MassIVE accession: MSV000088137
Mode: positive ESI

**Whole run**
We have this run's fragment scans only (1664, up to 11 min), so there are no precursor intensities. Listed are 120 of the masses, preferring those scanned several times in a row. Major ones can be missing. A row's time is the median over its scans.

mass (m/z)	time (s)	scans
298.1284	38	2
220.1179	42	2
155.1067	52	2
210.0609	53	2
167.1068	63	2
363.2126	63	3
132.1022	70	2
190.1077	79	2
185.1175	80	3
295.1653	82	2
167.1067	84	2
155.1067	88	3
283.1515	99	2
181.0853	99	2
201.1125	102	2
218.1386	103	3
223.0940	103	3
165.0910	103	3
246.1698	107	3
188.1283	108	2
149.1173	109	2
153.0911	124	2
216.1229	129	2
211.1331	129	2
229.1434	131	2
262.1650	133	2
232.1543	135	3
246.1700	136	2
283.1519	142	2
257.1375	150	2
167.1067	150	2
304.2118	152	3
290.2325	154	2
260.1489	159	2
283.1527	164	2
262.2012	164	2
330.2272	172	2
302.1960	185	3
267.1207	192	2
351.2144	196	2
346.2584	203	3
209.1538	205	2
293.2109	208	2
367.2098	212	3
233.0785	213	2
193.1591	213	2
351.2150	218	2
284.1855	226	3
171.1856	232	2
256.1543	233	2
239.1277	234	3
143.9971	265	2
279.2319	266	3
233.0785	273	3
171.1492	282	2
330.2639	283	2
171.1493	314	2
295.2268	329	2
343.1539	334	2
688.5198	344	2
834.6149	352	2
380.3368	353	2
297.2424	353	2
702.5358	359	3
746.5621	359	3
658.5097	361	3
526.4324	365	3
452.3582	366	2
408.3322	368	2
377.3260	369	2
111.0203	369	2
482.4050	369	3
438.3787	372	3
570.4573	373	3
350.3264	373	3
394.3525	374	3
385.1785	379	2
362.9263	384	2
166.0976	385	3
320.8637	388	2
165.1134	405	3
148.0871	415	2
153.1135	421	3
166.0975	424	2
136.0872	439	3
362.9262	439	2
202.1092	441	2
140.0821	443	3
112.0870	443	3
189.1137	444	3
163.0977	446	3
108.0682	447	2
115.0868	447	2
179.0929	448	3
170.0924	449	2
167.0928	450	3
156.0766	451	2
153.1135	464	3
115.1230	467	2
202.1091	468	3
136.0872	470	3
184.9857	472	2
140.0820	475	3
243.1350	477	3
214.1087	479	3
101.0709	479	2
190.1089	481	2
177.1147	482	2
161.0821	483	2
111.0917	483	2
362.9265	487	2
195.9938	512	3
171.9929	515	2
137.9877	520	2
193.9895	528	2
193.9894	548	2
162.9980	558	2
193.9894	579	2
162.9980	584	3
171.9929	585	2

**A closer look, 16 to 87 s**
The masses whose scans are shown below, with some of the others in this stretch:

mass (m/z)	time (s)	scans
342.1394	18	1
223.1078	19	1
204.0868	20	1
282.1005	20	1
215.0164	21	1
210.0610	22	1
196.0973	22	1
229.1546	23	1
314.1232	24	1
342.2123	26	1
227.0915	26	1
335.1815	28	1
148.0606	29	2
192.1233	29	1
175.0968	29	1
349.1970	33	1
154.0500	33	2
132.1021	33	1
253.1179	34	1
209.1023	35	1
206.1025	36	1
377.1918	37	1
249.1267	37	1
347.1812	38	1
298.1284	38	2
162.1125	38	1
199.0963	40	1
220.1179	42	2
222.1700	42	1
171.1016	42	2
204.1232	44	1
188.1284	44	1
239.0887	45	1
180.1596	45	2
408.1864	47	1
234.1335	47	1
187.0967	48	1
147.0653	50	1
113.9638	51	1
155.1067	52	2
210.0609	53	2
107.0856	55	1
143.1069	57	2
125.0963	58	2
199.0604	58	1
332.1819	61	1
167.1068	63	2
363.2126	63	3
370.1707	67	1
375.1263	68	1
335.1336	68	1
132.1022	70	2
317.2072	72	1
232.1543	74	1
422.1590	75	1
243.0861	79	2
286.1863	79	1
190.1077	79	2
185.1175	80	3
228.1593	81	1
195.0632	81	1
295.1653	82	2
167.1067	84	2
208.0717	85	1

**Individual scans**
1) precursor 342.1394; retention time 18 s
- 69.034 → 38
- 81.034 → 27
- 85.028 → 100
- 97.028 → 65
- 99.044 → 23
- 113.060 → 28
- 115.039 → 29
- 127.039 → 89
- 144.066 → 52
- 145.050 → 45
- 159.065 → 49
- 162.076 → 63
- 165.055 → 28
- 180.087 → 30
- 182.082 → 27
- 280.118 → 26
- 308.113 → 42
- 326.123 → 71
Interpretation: The ion is C12H24NO10+. Estimated probability 0.99.
Peaks:
  m/z 69.034 C4H5O+
  m/z 81.034 C5H5O+
  m/z 85.028 C4H5O2+
  m/z 97.028 C5H5O2+
  m/z 99.044 C5H7O2+
  m/z 113.060 C6H9O2+
  m/z 115.039 C5H7O3+
  m/z 127.039 C6H7O3+
  m/z 145.050 C6H9O4+
  m/z 159.065 C7H11O4+
  m/z 162.076 C6H12NO4+
  m/z 165.055 C9H9O3+
  m/z 180.087 C6H14NO5+
  m/z 182.082 C9H12NO3+

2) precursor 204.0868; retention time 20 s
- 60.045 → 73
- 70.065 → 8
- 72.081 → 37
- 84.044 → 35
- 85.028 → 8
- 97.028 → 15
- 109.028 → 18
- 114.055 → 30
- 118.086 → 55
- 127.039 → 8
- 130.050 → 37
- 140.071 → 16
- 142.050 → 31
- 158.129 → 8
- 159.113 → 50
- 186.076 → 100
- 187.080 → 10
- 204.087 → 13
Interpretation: The ion is C8H14NO5+. Estimated probability 1.00.
Peaks:
  m/z 60.045 C2H6NO+
  m/z 70.065 C4H8N+
  m/z 72.081 C4H10N+
  m/z 84.044 C4H6NO+
  m/z 85.028 C4H5O2+
  m/z 97.028 C5H5O2+
  m/z 109.028 C6H5O2+
  m/z 114.055 C5H8NO2+
  m/z 118.086 C5H12NO2+
  m/z 127.039 C6H7O3+
  m/z 130.050 C5H8NO3+
  m/z 140.071 C7H10NO2+
  m/z 142.050 C6H8NO3+
  m/z 186.076 C8H12NO4+
  m/z 204.087 precursor

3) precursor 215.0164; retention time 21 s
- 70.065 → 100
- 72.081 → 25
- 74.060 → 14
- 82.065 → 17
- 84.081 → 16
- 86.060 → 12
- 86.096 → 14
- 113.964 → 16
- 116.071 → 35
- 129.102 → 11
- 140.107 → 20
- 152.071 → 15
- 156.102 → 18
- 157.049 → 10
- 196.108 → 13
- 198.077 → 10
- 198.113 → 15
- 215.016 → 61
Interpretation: Formula: undetermined. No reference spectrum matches.

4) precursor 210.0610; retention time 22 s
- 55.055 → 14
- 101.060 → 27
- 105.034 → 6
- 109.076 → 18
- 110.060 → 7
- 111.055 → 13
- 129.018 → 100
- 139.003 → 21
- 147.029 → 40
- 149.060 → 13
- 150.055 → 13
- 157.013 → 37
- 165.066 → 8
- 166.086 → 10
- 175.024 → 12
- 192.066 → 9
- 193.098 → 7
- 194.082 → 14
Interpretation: [M+NH4]+ of C6H8O7; best candidate, uncertain: Citric acid, O=C(O)CC(O)(CC(=O)O)C(=O)O. Estimated probability 0.58.
Peaks:
  m/z 55.055 C4H7+
  m/z 101.060 C5H9O2+
  m/z 129.018 C5H5O4+
  m/z 147.029 C5H7O5+
  m/z 157.013 C6H5O5+
  m/z 175.024 C6H7O6+
Candidates for C6H8O7 [M+NH4]+, with the chance of each:
  Citric acid, O=C(O)CC(O)(CC(=O)O)C(=O)O 58%
  something else 42%

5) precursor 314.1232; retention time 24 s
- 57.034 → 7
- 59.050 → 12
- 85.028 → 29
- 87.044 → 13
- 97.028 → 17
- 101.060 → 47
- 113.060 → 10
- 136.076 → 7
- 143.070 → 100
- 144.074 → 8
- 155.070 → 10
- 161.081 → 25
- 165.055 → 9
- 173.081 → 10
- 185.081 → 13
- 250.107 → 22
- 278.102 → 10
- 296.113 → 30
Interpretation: Ion C14H20NO7+, likely [M+H]+ of C14H19NO7; structure open. Estimated probability 0.97.
Peaks:
  m/z 57.034 C3H5O+
  m/z 59.050 C3H7O+
  m/z 85.028 C4H5O2+
  m/z 87.044 C4H7O2+
  m/z 97.028 C5H5O2+
  m/z 101.060 C5H9O2+
  m/z 113.060 C6H9O2+
  m/z 136.076 C8H10NO+
  m/z 143.070 C7H11O3+
  m/z 155.070 C8H11O3+
  m/z 161.081 C7H13O4+
  m/z 165.055 C9H9O3+
  m/z 173.081 C8H13O4+
  m/z 185.081 C9H13O4+
  m/z 250.107 C13H16NO4+
  m/z 278.102 C14H16NO5+
  m/z 296.113 C14H18NO6+

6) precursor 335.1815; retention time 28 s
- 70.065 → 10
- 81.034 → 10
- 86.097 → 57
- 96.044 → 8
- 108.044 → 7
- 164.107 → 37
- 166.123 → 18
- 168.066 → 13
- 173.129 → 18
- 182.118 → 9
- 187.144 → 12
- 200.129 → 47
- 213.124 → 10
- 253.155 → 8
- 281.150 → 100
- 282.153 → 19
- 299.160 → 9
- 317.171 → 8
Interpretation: Formula C14H26N2O7 ([M+H]+), rings plus double bonds: 3. No structure assigned.
Peaks:
  m/z 70.065 C4H8N+
  m/z 81.034 C5H5O+
  m/z 86.097 C5H12N+
  m/z 96.044 C5H6NO+
  m/z 108.044 C6H6NO+
  m/z 164.107 C10H14NO+
  m/z 166.123 C10H16NO+
  m/z 168.066 C8H10NO3+
  m/z 173.129 C8H17N2O2+
  m/z 182.118 C10H16NO2+
  m/z 187.144 C9H19N2O2+
  m/z 200.129 C10H18NO3+
  m/z 213.124 C10H17N2O3+
  m/z 253.155 C13H21N2O3+
  m/z 281.150 C14H21N2O4+
  m/z 299.160 C14H23N2O5+
  m/z 317.171 C14H25N2O6+

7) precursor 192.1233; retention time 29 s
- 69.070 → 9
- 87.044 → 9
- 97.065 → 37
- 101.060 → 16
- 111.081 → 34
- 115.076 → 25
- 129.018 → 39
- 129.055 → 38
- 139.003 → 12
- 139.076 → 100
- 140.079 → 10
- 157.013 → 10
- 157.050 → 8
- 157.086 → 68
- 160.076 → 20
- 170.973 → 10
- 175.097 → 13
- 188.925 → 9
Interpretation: Ion C8H18NO4+, likely [M+NH4]+ of C8H14O4; structure open. Estimated probability 0.95.
Peaks:
  m/z 69.070 C5H9+
  m/z 87.044 C4H7O2+
  m/z 97.065 C6H9O+
  m/z 101.060 C5H9O2+
  m/z 111.081 C7H11O+
  m/z 115.076 C6H11O2+
  m/z 129.055 C6H9O3+
  m/z 139.076 C8H11O2+
  m/z 157.086 C8H13O3+
  m/z 175.097 C8H15O4+

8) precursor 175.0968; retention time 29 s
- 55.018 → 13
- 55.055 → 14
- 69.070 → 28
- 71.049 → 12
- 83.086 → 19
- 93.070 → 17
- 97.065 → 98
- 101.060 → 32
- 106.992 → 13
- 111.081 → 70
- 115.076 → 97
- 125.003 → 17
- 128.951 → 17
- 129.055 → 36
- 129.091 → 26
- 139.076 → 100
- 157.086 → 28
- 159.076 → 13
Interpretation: Comes out with scan 7, and the two masses fit one molecule, C8H14O4, as [M+NH4]+ there and [M+H]+ here. The ion is then C8H15O4+.
Peaks:
  m/z 55.018 C3H3O+
  m/z 55.055 C4H7+
  m/z 69.070 C5H9+
  m/z 71.049 C4H7O+
  m/z 83.086 C6H11+
  m/z 93.070 C7H9+
  m/z 97.065 C6H9O+
  m/z 101.060 C5H9O2+
  m/z 111.081 C7H11O+
  m/z 115.076 C6H11O2+
  m/z 129.055 C6H9O3+
  m/z 129.091 C7H13O2+
  m/z 139.076 C8H11O2+
  m/z 157.086 C8H13O3+

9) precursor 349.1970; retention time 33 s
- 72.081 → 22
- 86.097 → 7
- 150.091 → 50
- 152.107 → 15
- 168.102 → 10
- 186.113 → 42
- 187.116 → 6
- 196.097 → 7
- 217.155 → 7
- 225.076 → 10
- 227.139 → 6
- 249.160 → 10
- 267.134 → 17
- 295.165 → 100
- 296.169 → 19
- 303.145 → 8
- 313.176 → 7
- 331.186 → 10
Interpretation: Ion C15H29N2O7+, likely [M+H]+ of C15H28N2O7; structure open. Estimated probability 0.91. Likely class: Carboxylic acids and derivatives.
Peaks:
  m/z 72.081 C4H10N+
  m/z 86.097 C5H12N+
  m/z 150.091 C9H12NO+
  m/z 152.107 C9H14NO+
  m/z 168.102 C9H14NO2+
  m/z 186.113 C9H16NO3+
  m/z 217.155 C10H21N2O3+
  m/z 227.139 C11H19N2O3+
  m/z 249.160 C14H21N2O2+
  m/z 267.134 C13H19N2O4+
  m/z 295.165 C15H23N2O4+
  m/z 303.145 C14H23O7+
  m/z 313.176 C15H25N2O5+
  m/z 331.186 C15H27N2O6+

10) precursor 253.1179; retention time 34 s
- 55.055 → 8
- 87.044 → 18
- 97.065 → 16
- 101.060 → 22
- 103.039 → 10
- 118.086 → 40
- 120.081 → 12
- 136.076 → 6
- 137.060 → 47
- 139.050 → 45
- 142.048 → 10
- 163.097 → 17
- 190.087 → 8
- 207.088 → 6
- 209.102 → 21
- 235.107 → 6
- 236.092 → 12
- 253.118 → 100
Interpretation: Ion C12H17N2O4+, likely [M+H]+ of C12H16N2O4; structure open. Estimated probability 0.82.
Peaks:
  m/z 55.055 C4H7+
  m/z 87.044 C4H7O2+
  m/z 97.065 C6H9O+
  m/z 101.060 C5H9O2+
  m/z 103.039 C4H7O3+
  m/z 118.086 C5H12NO2+
  m/z 120.081 C8H10N+
  m/z 136.076 C8H10NO+
  m/z 137.060 C8H9O2+
  m/z 139.050 C6H7N2O2+
  m/z 190.087 C11H12NO2+
  m/z 235.107 C12H15N2O3+
  m/z 236.092 C12H14NO4+
  m/z 253.118 precursor

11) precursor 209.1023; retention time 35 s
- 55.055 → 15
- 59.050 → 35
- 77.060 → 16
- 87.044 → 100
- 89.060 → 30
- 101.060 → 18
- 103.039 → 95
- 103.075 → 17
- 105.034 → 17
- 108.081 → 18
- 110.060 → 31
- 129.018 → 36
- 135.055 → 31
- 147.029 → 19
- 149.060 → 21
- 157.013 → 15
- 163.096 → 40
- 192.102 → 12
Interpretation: The ion is C8H17O6+. Estimated probability 1.00.
Peaks:
  m/z 55.055 C4H7+
  m/z 59.050 C3H7O+
  m/z 77.060 C3H9O2+
  m/z 87.044 C4H7O2+
  m/z 89.060 C4H9O2+
  m/z 101.060 C5H9O2+
  m/z 103.039 C4H7O3+
  m/z 103.075 C5H11O2+
  m/z 105.034 C7H5O+
  m/z 129.018 C5H5O4+
  m/z 147.029 C5H7O5+
  m/z 163.096 C7H15O4+

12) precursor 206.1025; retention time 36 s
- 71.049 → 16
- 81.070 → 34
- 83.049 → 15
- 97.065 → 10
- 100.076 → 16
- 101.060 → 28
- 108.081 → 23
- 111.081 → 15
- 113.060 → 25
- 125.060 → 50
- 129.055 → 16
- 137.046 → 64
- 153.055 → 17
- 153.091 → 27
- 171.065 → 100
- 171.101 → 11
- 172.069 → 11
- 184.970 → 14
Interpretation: The ion is C8H16NO5+. Estimated probability 0.99.
Peaks:
  m/z 71.049 C4H7O+
  m/z 81.070 C6H9+
  m/z 83.049 C5H7O+
  m/z 97.065 C6H9O+
  m/z 101.060 C5H9O2+
  m/z 111.081 C7H11O+
  m/z 113.060 C6H9O2+
  m/z 125.060 C7H9O2+
  m/z 129.055 C6H9O3+
  m/z 153.055 C8H9O3+
  m/z 171.065 C8H11O4+

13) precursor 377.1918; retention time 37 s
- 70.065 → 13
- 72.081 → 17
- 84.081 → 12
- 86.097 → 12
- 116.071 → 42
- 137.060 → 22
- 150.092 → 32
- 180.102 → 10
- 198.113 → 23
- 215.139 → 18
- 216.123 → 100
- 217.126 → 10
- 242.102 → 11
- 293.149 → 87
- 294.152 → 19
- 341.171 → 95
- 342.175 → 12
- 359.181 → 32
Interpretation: Ion C16H29N2O8+, likely [M+H]+ of C16H28N2O8; structure open. Estimated probability 0.89. Likely class: Carboxylic acids and derivatives.
Peaks:
  m/z 70.065 C4H8N+
  m/z 72.081 C4H10N+
  m/z 84.081 C5H10N+
  m/z 86.097 C5H12N+
  m/z 116.071 C5H10NO2+
  m/z 137.060 C8H9O2+
  m/z 150.092 C9H12NO+
  m/z 180.102 C10H14NO2+
  m/z 198.113 C10H16NO3+
  m/z 215.139 C10H19N2O3+
  m/z 216.123 C10H18NO4+
  m/z 242.102 C11H16NO5+
  m/z 293.149 C15H21N2O4+
  m/z 341.171 C16H25N2O6+
  m/z 359.181 C16H27N2O7+
Candidates for C16H28N2O8 [M+H]+, with the chance of each:
  CC(C)C(NCC(=O)C(O)C(O)C(O)CO)C(=O)N1CCCC1C(=O)O (in silico) 9%
  CC(C)C(NCC1(O)OC(CO)C(O)C1O)C(=O)N1CCCC1C(=O)O (in silico) 5%
  something else 86%

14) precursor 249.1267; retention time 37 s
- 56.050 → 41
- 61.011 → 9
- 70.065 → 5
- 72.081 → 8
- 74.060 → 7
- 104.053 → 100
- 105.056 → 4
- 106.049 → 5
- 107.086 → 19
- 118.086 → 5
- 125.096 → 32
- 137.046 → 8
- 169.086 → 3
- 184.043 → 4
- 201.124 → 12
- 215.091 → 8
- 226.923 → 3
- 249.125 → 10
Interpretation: Tentative: met-val (C10H20N2O3S, [M+H]+), CSCCC(N)C(=O)NC(C(=O)O)C(C)C, or a close isomer. Belongs to Organic acids and derivatives > Carboxylic acids and derivatives.
Peaks:
  m/z 56.050 C3H6N+
  m/z 61.011 C2H5S+
  m/z 70.065 C4H8N+
  m/z 72.081 C4H10N+
  m/z 74.060 C3H8NO+
  m/z 104.053 C4H10NS+
  m/z 118.086 C5H12NO2+
  m/z 201.124 C9H17N2O3+
  m/z 249.125 precursor

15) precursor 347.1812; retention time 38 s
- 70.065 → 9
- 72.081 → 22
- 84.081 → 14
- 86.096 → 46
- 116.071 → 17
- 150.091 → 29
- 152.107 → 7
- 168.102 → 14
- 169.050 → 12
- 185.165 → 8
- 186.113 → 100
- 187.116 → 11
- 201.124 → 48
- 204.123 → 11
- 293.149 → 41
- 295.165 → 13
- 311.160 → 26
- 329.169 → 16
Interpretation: Ion C15H27N2O7+, likely [M+H]+ of C15H26N2O7; structure open. Estimated probability 0.73.
Peaks:
  m/z 70.065 C4H8N+
  m/z 72.081 C4H10N+
  m/z 84.081 C5H10N+
  m/z 86.096 C5H12N+
  m/z 116.071 C5H10NO2+
  m/z 150.091 C9H12NO+
  m/z 152.107 C9H14NO+
  m/z 168.102 C9H14NO2+
  m/z 169.050 C8H9O4+
  m/z 185.165 C10H21N2O+
  m/z 186.113 C9H16NO3+
  m/z 201.124 C9H17N2O3+
  m/z 204.123 C9H18NO4+
  m/z 293.149 C15H21N2O4+
  m/z 311.160 C15H23N2O5+

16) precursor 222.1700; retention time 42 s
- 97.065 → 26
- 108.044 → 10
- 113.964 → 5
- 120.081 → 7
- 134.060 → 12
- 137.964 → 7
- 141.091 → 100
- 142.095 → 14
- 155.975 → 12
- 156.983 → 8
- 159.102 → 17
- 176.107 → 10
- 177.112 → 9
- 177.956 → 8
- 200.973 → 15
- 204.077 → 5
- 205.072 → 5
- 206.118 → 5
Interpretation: Ion C10H24NO4+, likely [M+NH4]+ of C10H20O4; structure open. Estimated probability 0.95.
Peaks:
  m/z 97.065 C6H9O+
  m/z 141.091 C8H13O2+
  m/z 159.102 C8H15O3+
  m/z 177.112 C8H17O4+

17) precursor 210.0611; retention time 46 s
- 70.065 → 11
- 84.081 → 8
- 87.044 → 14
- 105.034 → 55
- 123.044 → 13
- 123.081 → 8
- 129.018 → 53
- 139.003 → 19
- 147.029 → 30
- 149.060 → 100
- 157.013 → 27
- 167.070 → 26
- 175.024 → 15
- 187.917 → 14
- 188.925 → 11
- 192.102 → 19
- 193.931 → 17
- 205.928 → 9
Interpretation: [M+NH4]+ of C6H8O7; best candidate, uncertain: Citric acid, O=C(O)CC(O)(CC(=O)O)C(=O)O.

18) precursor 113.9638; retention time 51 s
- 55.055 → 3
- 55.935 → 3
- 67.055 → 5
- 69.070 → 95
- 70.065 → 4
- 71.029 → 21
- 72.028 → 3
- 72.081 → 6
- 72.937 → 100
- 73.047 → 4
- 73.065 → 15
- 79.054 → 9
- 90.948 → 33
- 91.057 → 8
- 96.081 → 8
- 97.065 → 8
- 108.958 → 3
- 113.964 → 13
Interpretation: Formula: undetermined. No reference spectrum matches.

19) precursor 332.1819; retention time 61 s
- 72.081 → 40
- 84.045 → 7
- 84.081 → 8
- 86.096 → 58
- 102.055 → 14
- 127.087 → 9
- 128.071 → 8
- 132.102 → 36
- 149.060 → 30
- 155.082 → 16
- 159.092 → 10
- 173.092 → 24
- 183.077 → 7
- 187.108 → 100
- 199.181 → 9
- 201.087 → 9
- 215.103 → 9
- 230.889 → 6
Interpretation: Ion C14H26N3O6+, likely [M+H]+ of C14H25N3O6; structure open. Estimated probability 0.98.
Peaks:
  m/z 72.081 C4H10N+
  m/z 84.045 C4H6NO+
  m/z 84.081 C5H10N+
  m/z 86.096 C5H12N+
  m/z 102.055 C4H8NO2+
  m/z 127.087 C6H11N2O+
  m/z 128.071 C6H10NO2+
  m/z 132.102 C6H14NO2+
  m/z 149.060 C9H9O2+
  m/z 155.082 C7H11N2O2+
  m/z 159.092 C10H11N2+
  m/z 173.092 C7H13N2O3+
  m/z 183.077 C8H11N2O3+
  m/z 187.108 C8H15N2O3+
  m/z 199.181 C11H23N2O+
  m/z 201.087 C8H13N2O4+
  m/z 215.103 C9H15N2O4+

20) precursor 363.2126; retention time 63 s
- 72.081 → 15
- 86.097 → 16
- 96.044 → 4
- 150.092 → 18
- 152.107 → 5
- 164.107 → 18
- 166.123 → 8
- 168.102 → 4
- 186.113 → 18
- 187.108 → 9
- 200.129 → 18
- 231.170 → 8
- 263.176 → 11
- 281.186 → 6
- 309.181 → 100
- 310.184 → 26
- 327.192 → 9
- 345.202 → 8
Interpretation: Ion C16H31N2O7+, likely [M+H]+ of C16H30N2O7; structure open. Estimated probability 0.95.
Peaks:
  m/z 72.081 C4H10N+
  m/z 86.097 C5H12N+
  m/z 96.044 C5H6NO+
  m/z 150.092 C9H12NO+
  m/z 152.107 C9H14NO+
  m/z 164.107 C10H14NO+
  m/z 166.123 C10H16NO+
  m/z 168.102 C9H14NO2+
  m/z 186.113 C9H16NO3+
  m/z 187.108 C8H15N2O3+
  m/z 200.129 C10H18NO3+
  m/z 231.170 C11H23N2O3+
  m/z 263.176 C15H23N2O2+
  m/z 281.186 C15H25N2O3+
  m/z 309.181 C16H25N2O4+
  m/z 327.192 C16H27N2O5+
  m/z 345.202 C16H29N2O6+

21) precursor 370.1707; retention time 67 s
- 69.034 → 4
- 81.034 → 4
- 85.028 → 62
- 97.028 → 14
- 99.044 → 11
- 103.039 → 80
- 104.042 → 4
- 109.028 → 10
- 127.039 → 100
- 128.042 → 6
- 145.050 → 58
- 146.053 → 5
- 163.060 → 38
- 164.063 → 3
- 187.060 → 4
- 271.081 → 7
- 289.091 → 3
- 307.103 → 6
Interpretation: Ion C14H28NO10+, likely [M+NH4]+ of C14H24O10; structure open. Estimated probability 1.00. Likely class: Saccharolipids.
Peaks:
  m/z 85.028 C4H5O2+
  m/z 97.028 C5H5O2+
  m/z 99.044 C5H7O2+
  m/z 103.039 C4H7O3+
  m/z 109.028 C6H5O2+
  m/z 127.039 C6H7O3+
  m/z 145.050 C6H9O4+
  m/z 163.060 C6H11O5+
  m/z 187.060 C8H11O5+
  m/z 271.081 C12H15O7+
  m/z 307.103 C12H19O9+
Candidates for C14H24O10 [M+NH4]+, with the chance of each:
  CCOC1OC(COC(=O)CC(C)(O)CC(=O)O)C(O)C(O)C1O 23%
  CCOC1OC(CO)C(OC(=O)CC(C)(O)CC(=O)O)C(O)C1O 7%
  something else 70%

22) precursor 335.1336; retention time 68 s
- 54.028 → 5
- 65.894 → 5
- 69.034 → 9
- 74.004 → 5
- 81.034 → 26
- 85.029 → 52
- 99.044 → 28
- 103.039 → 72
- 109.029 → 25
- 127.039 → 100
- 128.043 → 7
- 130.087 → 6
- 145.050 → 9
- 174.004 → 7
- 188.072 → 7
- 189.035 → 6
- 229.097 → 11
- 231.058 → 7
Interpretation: Appears at about the same time as scan 21, and the two masses fit one molecule, C14H24O10, as [M+NH4]+ there and [M+H-H2O]+ here. That would make the ion C14H23O9+.
Peaks:
  m/z 69.034 C4H5O+
  m/z 81.034 C5H5O+
  m/z 85.029 C4H5O2+
  m/z 99.044 C5H7O2+
  m/z 103.039 C4H7O3+
  m/z 109.029 C6H5O2+
  m/z 127.039 C6H7O3+
  m/z 145.050 C6H9O4+

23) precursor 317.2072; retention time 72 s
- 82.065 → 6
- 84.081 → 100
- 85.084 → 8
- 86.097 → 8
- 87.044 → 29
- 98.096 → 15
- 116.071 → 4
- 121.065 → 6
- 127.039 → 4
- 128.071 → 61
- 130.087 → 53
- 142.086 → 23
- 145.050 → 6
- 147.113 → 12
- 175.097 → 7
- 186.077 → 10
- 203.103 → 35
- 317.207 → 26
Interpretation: Ion C15H29N2O5+, likely [M+H]+ of C15H28N2O5; structure open. Estimated probability 0.85. Likely class: Carboxylic acids and derivatives.
Peaks:
  m/z 82.065 C5H8N+
  m/z 84.081 C5H10N+
  m/z 86.097 C5H12N+
  m/z 87.044 C4H7O2+
  m/z 98.096 C6H12N+
  m/z 121.065 C8H9O+
  m/z 128.071 C6H10NO2+
  m/z 130.087 C6H12NO2+
  m/z 142.086 C7H12NO2+
  m/z 145.050 C6H9O4+
  m/z 147.113 C6H15N2O2+
  m/z 175.097 C8H15O4+
  m/z 186.077 C8H12NO4+
  m/z 203.103 C8H15N2O4+
  m/z 317.207 precursor

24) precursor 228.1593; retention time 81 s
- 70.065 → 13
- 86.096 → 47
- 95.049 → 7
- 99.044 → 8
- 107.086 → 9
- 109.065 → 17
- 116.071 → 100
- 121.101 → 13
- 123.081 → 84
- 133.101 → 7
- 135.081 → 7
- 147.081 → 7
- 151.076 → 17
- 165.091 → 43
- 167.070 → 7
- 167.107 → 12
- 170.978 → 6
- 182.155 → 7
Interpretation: The ion is C12H22NO3+. Estimated probability 1.00.
Peaks:
  m/z 95.049 C6H7O+
  m/z 99.044 C5H7O2+
  m/z 107.086 C8H11+
  m/z 109.065 C7H9O+
  m/z 121.101 C9H13+
  m/z 123.081 C8H11O+
  m/z 133.101 C10H13+
  m/z 135.081 C9H11O+
  m/z 147.081 C10H11O+
  m/z 151.076 C9H11O2+
  m/z 165.091 C10H13O2+
  m/z 167.107 C10H15O2+
  m/z 182.155 C11H20NO+

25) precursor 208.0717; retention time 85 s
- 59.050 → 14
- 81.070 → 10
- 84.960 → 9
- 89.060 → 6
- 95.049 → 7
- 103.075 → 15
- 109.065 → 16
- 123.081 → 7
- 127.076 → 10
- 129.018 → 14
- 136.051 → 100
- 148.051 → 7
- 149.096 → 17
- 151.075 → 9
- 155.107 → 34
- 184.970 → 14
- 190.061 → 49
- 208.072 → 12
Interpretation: Ion formula probably C9H10N3O3+. This spectrum alone may not be enough to confirm it. Estimated probability 0.84.
Peaks:
  m/z 59.050 C3H7O+
  m/z 81.070 C6H9+
  m/z 95.049 C6H7O+
  m/z 109.065 C7H9O+
  m/z 136.051 C6H6N3O+
  m/z 148.051 C7H6N3O+
  m/z 190.061 C9H8N3O2+
  m/z 208.072 precursor
Candidates for C9H9N3O3 [M+H]+, with the chance of each:
  triazolopropionic acid, O=C(O)CCn1nc2ccccn2c1=O 32%
  something else 68%

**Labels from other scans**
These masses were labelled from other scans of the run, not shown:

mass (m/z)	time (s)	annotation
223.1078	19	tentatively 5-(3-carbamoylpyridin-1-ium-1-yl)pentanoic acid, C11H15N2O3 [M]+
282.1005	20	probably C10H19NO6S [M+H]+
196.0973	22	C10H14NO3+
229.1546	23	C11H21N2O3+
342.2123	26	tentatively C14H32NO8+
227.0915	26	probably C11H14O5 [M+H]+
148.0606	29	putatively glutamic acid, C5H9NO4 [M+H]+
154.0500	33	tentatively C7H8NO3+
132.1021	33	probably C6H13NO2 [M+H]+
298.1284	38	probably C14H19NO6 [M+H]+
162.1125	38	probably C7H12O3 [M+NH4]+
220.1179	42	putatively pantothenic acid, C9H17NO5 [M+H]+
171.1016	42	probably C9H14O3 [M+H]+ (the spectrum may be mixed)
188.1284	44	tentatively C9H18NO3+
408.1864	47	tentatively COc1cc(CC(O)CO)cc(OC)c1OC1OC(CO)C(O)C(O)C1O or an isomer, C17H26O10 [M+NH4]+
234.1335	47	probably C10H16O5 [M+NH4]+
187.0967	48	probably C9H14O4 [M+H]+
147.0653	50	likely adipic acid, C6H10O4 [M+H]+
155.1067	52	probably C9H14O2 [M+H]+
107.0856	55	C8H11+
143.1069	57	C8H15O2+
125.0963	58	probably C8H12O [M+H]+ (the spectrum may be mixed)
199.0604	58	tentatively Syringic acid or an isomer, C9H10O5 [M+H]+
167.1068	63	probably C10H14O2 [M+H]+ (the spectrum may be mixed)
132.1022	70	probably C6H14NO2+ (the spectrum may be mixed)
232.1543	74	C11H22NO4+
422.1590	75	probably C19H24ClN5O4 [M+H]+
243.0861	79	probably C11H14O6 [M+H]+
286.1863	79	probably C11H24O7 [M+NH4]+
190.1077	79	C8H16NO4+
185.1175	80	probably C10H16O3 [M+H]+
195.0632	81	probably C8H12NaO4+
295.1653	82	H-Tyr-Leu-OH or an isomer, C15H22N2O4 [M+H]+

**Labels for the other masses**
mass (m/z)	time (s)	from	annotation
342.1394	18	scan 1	C12H24NO10+
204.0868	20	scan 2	C8H14NO5+
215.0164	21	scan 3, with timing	probably [M+Na]+ of the molecule that gives 210.0610 (tentatively Citric acid)
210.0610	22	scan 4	tentatively Citric acid, C6H8O7 [M+NH4]+
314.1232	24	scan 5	probably C14H19NO7 [M+H]+
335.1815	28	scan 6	probably C14H26N2O7 [M+H]+
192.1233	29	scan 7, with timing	probably [M+NH4]+ of the molecule that gives 175.0968 (C8H14O4)
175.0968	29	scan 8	probably C8H14O4 [M+H]+
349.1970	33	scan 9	probably C15H28N2O7 [M+H]+
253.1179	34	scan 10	probably C12H16N2O4 [M+H]+
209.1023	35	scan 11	C8H17O6+
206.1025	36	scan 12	C8H16NO5+
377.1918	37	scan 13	probably C16H28N2O8 [M+H]+
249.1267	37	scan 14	tentatively met-val or an isomer, C10H20N2O3S [M+H]+
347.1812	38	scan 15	probably C15H26N2O7 [M+H]+
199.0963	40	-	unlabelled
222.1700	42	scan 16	probably C10H20O4 [M+NH4]+
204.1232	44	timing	probably [M+NH4]+ of the molecule that gives 187.0967 (C9H14O4)
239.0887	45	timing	probably [M+Na]+ of the molecule that gives 234.1335 (C10H16O5)
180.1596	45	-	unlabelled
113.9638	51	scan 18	unlabelled
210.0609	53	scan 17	tentatively Citric acid, C6H8O7 [M+NH4]+
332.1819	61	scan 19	probably C14H25N3O6 [M+H]+
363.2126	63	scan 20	probably C16H30N2O7 [M+H]+
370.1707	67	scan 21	probably C14H24O10 [M+NH4]+
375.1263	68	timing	probably [M+Na]+ of the molecule that gives 370.1707 (C14H24O10)
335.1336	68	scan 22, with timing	probably [M+H-H2O]+ of the molecule that gives 370.1707 (C14H24O10)
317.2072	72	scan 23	probably C15H28N2O5 [M+H]+
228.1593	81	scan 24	C12H22NO3+
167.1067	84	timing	probably [M+H-H2O]+ of the molecule that gives 185.1175 (C10H16O3)
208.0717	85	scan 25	tentatively C9H10N3O3+

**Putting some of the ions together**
- At 22 s, 2 masses probably come from one molecule, tentatively Citric acid (C6H8O7): 210.0610 [M+NH4]+ and 215.0164 [M+Na]+.
- At 29 s, 2 masses probably come from one molecule, C8H14O4: 175.0968 [M+H]+ and 192.1233 [M+NH4]+.
- At 47 s, 2 masses probably come from one molecule, C10H16O5: 234.1335 [M+NH4]+ and 239.0887 [M+Na]+.
- At 48 s, 2 masses probably come from one molecule, C9H14O4: 187.0967 [M+H]+ and 204.1232 [M+NH4]+.
- At 67 s, 3 masses probably come from one molecule, C14H24O10: 370.1707 [M+NH4]+, 375.1263 [M+Na]+ and 335.1336 [M+H-H2O]+.
- At 80 s, 2 masses probably come from one molecule, C10H16O3: 185.1175 [M+H]+ and 167.1067 [M+H-H2O]+.